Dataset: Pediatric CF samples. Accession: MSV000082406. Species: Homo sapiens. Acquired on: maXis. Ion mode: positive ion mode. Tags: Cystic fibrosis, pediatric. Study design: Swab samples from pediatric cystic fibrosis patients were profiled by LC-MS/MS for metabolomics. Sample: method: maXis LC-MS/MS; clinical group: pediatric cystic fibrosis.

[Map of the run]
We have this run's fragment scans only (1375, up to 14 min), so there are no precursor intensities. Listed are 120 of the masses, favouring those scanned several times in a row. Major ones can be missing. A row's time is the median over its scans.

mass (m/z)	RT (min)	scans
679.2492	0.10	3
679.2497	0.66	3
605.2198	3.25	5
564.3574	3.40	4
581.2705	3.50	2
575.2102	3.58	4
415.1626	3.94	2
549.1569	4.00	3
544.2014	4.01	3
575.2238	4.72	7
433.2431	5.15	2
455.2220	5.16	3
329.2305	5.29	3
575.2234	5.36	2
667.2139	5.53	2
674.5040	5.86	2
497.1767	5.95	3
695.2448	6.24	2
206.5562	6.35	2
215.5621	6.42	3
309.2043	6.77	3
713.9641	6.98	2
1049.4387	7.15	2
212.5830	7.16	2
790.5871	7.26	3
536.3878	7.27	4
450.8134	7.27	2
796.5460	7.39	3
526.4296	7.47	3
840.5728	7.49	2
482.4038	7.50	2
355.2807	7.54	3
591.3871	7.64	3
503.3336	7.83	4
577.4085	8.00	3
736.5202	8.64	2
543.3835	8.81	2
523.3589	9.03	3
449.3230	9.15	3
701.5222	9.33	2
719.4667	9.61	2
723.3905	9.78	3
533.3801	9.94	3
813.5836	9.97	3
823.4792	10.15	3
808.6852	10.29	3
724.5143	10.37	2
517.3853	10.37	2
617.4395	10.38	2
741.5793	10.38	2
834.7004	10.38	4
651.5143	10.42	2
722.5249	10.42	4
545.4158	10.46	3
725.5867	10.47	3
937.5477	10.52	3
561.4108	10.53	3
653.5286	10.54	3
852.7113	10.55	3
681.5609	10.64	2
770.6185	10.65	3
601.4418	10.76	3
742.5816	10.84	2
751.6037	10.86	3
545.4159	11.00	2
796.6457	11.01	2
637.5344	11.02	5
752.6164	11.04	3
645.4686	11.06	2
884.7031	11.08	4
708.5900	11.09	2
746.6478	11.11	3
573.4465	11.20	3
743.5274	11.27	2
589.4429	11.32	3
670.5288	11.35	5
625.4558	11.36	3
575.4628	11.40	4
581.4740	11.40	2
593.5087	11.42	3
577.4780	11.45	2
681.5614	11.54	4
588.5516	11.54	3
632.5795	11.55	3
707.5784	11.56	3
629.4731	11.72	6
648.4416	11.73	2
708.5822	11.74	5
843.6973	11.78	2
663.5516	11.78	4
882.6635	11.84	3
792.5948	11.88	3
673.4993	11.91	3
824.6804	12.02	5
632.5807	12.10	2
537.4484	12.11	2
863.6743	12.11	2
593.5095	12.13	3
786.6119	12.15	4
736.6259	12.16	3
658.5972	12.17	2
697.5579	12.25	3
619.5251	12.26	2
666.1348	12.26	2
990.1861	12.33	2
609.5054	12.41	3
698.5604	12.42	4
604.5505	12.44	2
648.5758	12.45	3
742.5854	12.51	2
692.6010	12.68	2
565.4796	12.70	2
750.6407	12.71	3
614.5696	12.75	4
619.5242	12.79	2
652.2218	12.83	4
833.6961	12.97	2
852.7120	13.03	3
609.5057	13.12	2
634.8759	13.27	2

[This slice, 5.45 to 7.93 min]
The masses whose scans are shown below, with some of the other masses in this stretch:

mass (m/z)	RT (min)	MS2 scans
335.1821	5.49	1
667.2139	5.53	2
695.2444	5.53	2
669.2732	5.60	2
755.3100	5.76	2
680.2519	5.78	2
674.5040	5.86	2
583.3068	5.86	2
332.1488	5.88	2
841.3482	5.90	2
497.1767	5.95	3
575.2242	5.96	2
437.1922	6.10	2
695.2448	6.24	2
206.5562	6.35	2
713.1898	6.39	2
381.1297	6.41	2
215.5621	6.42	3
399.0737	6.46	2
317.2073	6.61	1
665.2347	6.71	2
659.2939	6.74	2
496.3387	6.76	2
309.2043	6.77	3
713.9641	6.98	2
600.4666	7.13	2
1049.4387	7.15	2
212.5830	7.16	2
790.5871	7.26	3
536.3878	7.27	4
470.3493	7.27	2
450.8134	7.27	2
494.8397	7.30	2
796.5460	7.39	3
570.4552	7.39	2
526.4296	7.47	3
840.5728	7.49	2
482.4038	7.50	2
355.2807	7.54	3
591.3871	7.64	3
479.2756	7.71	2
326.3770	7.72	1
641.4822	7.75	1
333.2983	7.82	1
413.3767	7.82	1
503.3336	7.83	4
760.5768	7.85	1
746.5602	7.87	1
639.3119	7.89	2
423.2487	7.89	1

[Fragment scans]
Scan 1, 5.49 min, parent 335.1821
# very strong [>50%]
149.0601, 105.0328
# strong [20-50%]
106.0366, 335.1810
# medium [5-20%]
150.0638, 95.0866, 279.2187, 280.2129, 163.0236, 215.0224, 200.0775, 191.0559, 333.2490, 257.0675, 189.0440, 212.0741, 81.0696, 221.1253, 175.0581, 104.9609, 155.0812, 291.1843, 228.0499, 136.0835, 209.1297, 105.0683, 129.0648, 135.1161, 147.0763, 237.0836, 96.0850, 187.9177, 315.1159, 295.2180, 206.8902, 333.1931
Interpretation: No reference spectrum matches. No confident formula. Low-mass fragments fit 155.0812 C7H11N2O2+, 147.0763 C5H11N2O3+, 135.1161 C10H15+, 129.0648 C5H9N2O2+, 81.0696 C6H9+.

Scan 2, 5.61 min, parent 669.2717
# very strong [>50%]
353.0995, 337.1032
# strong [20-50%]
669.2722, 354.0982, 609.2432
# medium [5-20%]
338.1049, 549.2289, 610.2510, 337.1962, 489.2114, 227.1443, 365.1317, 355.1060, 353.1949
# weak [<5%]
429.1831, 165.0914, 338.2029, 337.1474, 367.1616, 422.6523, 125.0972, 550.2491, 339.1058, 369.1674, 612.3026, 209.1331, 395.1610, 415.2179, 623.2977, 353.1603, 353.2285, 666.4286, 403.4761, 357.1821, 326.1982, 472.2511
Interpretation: Best ion formula, uncertain: C30H46NaO15+. Estimated probability 0.69.
Fragment ions:
  669.2722 C30H46NaO15+ (precursor)
  365.1317 C29H17+
  353.1949 C19H29O6+
  337.1962 C17H30NaO5+
  165.0914 C10H13O2+

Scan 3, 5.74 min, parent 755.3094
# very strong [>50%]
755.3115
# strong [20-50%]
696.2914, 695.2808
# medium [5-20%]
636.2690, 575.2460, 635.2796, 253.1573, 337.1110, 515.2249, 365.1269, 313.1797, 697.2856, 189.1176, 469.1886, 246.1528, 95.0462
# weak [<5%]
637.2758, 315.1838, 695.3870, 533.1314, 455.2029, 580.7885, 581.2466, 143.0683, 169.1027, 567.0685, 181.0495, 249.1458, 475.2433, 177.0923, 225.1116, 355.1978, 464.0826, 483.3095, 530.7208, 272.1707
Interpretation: Best ion formula, uncertain: C34H52NaO17+. This scan alone may not settle the call.

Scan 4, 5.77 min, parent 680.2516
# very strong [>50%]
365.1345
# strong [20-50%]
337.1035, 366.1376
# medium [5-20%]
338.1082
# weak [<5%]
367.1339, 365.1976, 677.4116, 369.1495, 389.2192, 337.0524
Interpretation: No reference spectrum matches. Tentative formulas, best first: C30H43NNaO15+, score 0.26.

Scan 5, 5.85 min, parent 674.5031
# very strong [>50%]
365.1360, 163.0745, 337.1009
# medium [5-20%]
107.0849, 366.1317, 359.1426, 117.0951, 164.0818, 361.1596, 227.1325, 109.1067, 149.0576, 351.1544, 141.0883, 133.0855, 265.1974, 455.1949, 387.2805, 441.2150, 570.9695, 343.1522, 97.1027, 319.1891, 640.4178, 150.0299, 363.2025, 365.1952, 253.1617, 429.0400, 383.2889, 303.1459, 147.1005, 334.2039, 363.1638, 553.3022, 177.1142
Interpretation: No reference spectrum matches. No confident formula. Low-mass fragments fit 133.0855 C6H13O3+, 107.0849 C8H11+.

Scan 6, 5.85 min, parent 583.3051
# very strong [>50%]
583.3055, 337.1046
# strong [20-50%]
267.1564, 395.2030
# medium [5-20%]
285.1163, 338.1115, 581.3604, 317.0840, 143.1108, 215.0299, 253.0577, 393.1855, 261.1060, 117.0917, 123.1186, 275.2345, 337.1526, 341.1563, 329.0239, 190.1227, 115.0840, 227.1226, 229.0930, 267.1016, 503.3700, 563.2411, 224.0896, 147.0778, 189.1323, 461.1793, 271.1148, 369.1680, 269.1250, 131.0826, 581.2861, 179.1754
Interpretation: Best ion formula, uncertain: C28H48NaO11+. This ion alone may not settle the call.

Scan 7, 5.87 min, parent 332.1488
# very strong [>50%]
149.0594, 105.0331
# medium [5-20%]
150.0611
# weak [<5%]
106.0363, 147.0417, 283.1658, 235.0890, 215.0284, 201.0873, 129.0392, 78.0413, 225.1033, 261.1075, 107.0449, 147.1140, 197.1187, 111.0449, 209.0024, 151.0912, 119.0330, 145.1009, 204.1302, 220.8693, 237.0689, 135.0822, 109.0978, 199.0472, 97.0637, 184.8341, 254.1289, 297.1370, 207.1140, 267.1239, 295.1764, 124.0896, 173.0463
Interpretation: [M+NH4]+ of C18H18O5, probably Diethylene glycol dibenzoate, O=C(OCCOCCOC(=O)c1ccccc1)c1ccccc1. This scan alone may not settle the call. Estimated probability 0.85.
Structure candidates for C18H18O5 [M+NH4]+, most likely first:
  Diethylene glycol dibenzoate, O=C(OCCOCCOC(=O)c1ccccc1)c1ccccc1, p=0.85
  other, p=0.15
Fragment ions:
  149.0594 C9H9O2+
  105.0331 C7H5O+ benzoyl

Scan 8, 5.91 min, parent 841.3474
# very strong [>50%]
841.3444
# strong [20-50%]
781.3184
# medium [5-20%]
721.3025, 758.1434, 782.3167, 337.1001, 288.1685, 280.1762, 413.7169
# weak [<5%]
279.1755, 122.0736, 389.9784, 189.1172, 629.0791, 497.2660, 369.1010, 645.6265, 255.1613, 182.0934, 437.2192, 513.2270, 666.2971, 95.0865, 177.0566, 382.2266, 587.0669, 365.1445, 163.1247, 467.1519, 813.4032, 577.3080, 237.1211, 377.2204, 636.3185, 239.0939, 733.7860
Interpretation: Best ion formula, uncertain: C38H58NaO19+. This scan alone may not settle the call.

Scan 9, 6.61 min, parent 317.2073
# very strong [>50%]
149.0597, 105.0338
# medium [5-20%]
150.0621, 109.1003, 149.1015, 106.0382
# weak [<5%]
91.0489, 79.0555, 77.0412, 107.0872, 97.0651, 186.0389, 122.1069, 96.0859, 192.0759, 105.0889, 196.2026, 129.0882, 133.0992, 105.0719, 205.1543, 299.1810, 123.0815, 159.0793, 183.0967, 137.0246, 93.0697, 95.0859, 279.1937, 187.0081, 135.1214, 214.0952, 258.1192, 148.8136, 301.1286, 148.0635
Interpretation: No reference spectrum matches. Tentative formulas, best first: C18H30NaO3+, score 0.23. Low-mass fragments fit 109.1003 C8H13+.

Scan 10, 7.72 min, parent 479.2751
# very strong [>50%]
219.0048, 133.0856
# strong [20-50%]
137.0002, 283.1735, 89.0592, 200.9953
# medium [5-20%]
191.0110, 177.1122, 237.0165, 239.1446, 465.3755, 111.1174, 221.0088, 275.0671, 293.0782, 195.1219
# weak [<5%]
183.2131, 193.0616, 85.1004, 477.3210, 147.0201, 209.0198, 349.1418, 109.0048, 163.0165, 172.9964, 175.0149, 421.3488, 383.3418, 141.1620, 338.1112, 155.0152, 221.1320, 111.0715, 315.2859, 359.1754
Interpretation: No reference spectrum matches. No confident formula. Low-mass fragments fit 133.0856 C6H13O3+, 89.0592 C4H9O2+. Often a marker: 133.0856 (polyethylene glycol unit), 89.0592 (polyethylene glycol unit); isomers are possible.

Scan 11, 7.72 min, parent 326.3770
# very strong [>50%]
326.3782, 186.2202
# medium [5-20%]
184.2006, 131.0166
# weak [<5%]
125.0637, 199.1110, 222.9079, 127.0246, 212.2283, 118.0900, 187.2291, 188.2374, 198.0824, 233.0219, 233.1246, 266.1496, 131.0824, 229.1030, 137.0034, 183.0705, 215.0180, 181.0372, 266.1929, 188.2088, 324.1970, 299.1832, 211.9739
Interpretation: [M]+ of C22H48N; a weak lead is Didecyl-dimethylammonium, CCCCCCCCCC[N+](C)(C)CCCCCCCCCC or something close to it. Estimated probability 0.62.
Fragment ions:
  326.3782 C22H48N+ (precursor)
  186.2202 C12H28N+

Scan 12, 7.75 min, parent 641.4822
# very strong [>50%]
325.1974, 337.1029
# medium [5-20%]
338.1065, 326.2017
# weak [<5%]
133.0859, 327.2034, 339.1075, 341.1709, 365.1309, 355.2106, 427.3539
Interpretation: Ion formula C33H69O11+; adduct and structure open. This scan alone may not settle the call.

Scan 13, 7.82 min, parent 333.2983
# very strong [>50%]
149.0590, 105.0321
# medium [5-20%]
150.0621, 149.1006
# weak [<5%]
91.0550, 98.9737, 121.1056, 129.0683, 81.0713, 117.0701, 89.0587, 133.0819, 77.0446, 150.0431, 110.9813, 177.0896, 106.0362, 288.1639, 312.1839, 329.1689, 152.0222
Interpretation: Best ion formula, uncertain: C19H41O4+. This scan alone may not settle the call.

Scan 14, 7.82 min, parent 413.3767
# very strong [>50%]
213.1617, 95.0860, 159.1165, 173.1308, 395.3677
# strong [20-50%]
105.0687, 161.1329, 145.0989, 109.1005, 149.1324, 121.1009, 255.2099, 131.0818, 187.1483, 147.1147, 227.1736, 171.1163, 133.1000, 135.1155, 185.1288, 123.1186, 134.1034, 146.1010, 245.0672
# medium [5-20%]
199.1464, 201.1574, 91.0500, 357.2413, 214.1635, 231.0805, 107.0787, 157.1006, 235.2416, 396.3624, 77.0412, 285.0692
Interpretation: Ion formula C29H49O+; adduct and structure open.

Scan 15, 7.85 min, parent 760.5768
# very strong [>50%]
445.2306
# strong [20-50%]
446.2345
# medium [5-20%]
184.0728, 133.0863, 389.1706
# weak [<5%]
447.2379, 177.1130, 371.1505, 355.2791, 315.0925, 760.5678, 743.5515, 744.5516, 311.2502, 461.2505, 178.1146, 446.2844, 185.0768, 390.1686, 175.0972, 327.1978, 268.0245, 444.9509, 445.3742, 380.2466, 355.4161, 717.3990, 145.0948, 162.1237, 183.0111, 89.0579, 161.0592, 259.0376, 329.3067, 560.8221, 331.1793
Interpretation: C38H82NO13+; most likely C38H78O13 as [M+NH4]+. No structure assigned. Much of the strong signal is not assigned to this ion.

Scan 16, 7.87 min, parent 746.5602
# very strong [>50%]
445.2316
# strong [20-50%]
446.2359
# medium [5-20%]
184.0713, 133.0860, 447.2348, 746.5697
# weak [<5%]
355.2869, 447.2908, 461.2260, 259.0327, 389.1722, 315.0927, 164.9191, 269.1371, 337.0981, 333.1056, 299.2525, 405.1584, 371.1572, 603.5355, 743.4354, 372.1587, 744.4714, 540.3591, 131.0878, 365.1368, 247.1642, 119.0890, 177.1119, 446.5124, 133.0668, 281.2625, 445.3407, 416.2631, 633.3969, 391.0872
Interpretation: Best ion formula, uncertain: C37H80NO13+. Much of the strong signal is not assigned to this ion.

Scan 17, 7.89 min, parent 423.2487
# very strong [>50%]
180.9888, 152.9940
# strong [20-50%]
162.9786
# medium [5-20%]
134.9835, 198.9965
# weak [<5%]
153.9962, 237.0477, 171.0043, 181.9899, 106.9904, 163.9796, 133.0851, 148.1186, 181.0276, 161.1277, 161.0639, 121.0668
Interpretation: [M+H]+ of C20H39O7P; a weak lead is dibutyl 2-dibutoxyphosphorylbutanedioate, CCCCOC(=O)CC(C(=O)OCCCC)P(=O)(OCCCC)OCCCC or something close to it. Estimated probability 0.52.
Structure candidates for C20H39O7P [M+H]+, most likely first:
  dibutyl 2-dibutoxyphosphorylbutanedioate, CCCCOC(=O)CC(C(=O)OCCCC)P(=O)(OCCCC)OCCCC, p=0.47
  other, p=0.53
Fragment ions:
  180.9888 C4H6O6P+
  162.9786 C4H4O5P+
  152.9940 C3H6O5P+
  134.9835 C3H4O4P+

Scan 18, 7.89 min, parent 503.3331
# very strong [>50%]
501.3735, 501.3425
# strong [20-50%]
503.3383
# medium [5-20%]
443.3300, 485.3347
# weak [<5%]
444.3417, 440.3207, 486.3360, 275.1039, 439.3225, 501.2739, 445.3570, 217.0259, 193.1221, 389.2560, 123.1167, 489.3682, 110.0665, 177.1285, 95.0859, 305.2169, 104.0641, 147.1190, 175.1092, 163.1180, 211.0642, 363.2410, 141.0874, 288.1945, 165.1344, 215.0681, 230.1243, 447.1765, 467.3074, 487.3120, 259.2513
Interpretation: Best ion formula, uncertain: C25H52KO7+. This ion alone may not settle the call. Much of the strong signal is not assigned to this ion.

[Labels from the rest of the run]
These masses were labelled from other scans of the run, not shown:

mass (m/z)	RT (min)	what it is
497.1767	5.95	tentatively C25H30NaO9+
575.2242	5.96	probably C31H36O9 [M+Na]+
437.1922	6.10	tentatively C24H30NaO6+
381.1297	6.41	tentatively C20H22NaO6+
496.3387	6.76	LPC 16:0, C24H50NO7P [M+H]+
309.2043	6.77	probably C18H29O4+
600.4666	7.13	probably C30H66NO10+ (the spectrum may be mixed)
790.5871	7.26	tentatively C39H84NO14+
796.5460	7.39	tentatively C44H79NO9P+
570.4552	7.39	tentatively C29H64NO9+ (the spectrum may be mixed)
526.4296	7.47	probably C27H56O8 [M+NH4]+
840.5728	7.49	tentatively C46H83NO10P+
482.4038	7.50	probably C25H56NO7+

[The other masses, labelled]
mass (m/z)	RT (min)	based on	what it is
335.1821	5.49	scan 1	unknown
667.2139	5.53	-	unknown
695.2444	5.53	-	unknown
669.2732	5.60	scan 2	tentatively C30H46NaO15+
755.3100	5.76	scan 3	tentatively C34H52NaO17+
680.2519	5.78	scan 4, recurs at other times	unknown (perhaps background, or a peak's tail)
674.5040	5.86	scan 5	unknown
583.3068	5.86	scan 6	tentatively C28H48NaO11+
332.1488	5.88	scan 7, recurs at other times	likely Diethylene glycol dibenzoate, C18H18O5 [M+NH4]+, usually a lab contaminant (perhaps background, or a peak's tail)
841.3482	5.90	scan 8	tentatively C38H58NaO19+
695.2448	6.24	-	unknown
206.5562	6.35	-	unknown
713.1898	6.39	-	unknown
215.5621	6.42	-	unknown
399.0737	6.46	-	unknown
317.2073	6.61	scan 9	unknown
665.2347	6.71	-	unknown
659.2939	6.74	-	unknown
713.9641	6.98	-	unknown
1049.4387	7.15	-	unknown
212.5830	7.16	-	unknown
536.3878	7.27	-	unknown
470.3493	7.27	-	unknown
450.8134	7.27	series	likely an ethoxylated polymer, in a series 44.026 Da apart in neutral mass
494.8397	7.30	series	likely an ethoxylated polymer, in a series 44.026 Da apart in neutral mass
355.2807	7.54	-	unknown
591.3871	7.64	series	likely an ethoxylated polymer, in a series 44.026 Da apart in neutral mass
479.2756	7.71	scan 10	unknown
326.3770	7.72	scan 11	tentatively Didecyl-dimethylammonium or an isomer, C22H48N [M]+, usually a lab contaminant
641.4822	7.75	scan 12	probably C33H69O11+
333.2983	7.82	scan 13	tentatively C19H41O4+
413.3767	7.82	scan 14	probably C29H49O+
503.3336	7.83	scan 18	tentatively C25H52KO7+ (the spectrum may be mixed), in a PEG-type series, so probably a contaminant
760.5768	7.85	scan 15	probably C38H78O13 [M+NH4]+ (the spectrum may be mixed)
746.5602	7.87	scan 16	tentatively C37H80NO13+ (the spectrum may be mixed)
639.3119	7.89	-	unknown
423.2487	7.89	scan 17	tentatively dibutyl 2-dibutoxyphosphorylbutanedioate or an isomer, C20H39O7P [M+H]+, usually a lab contaminant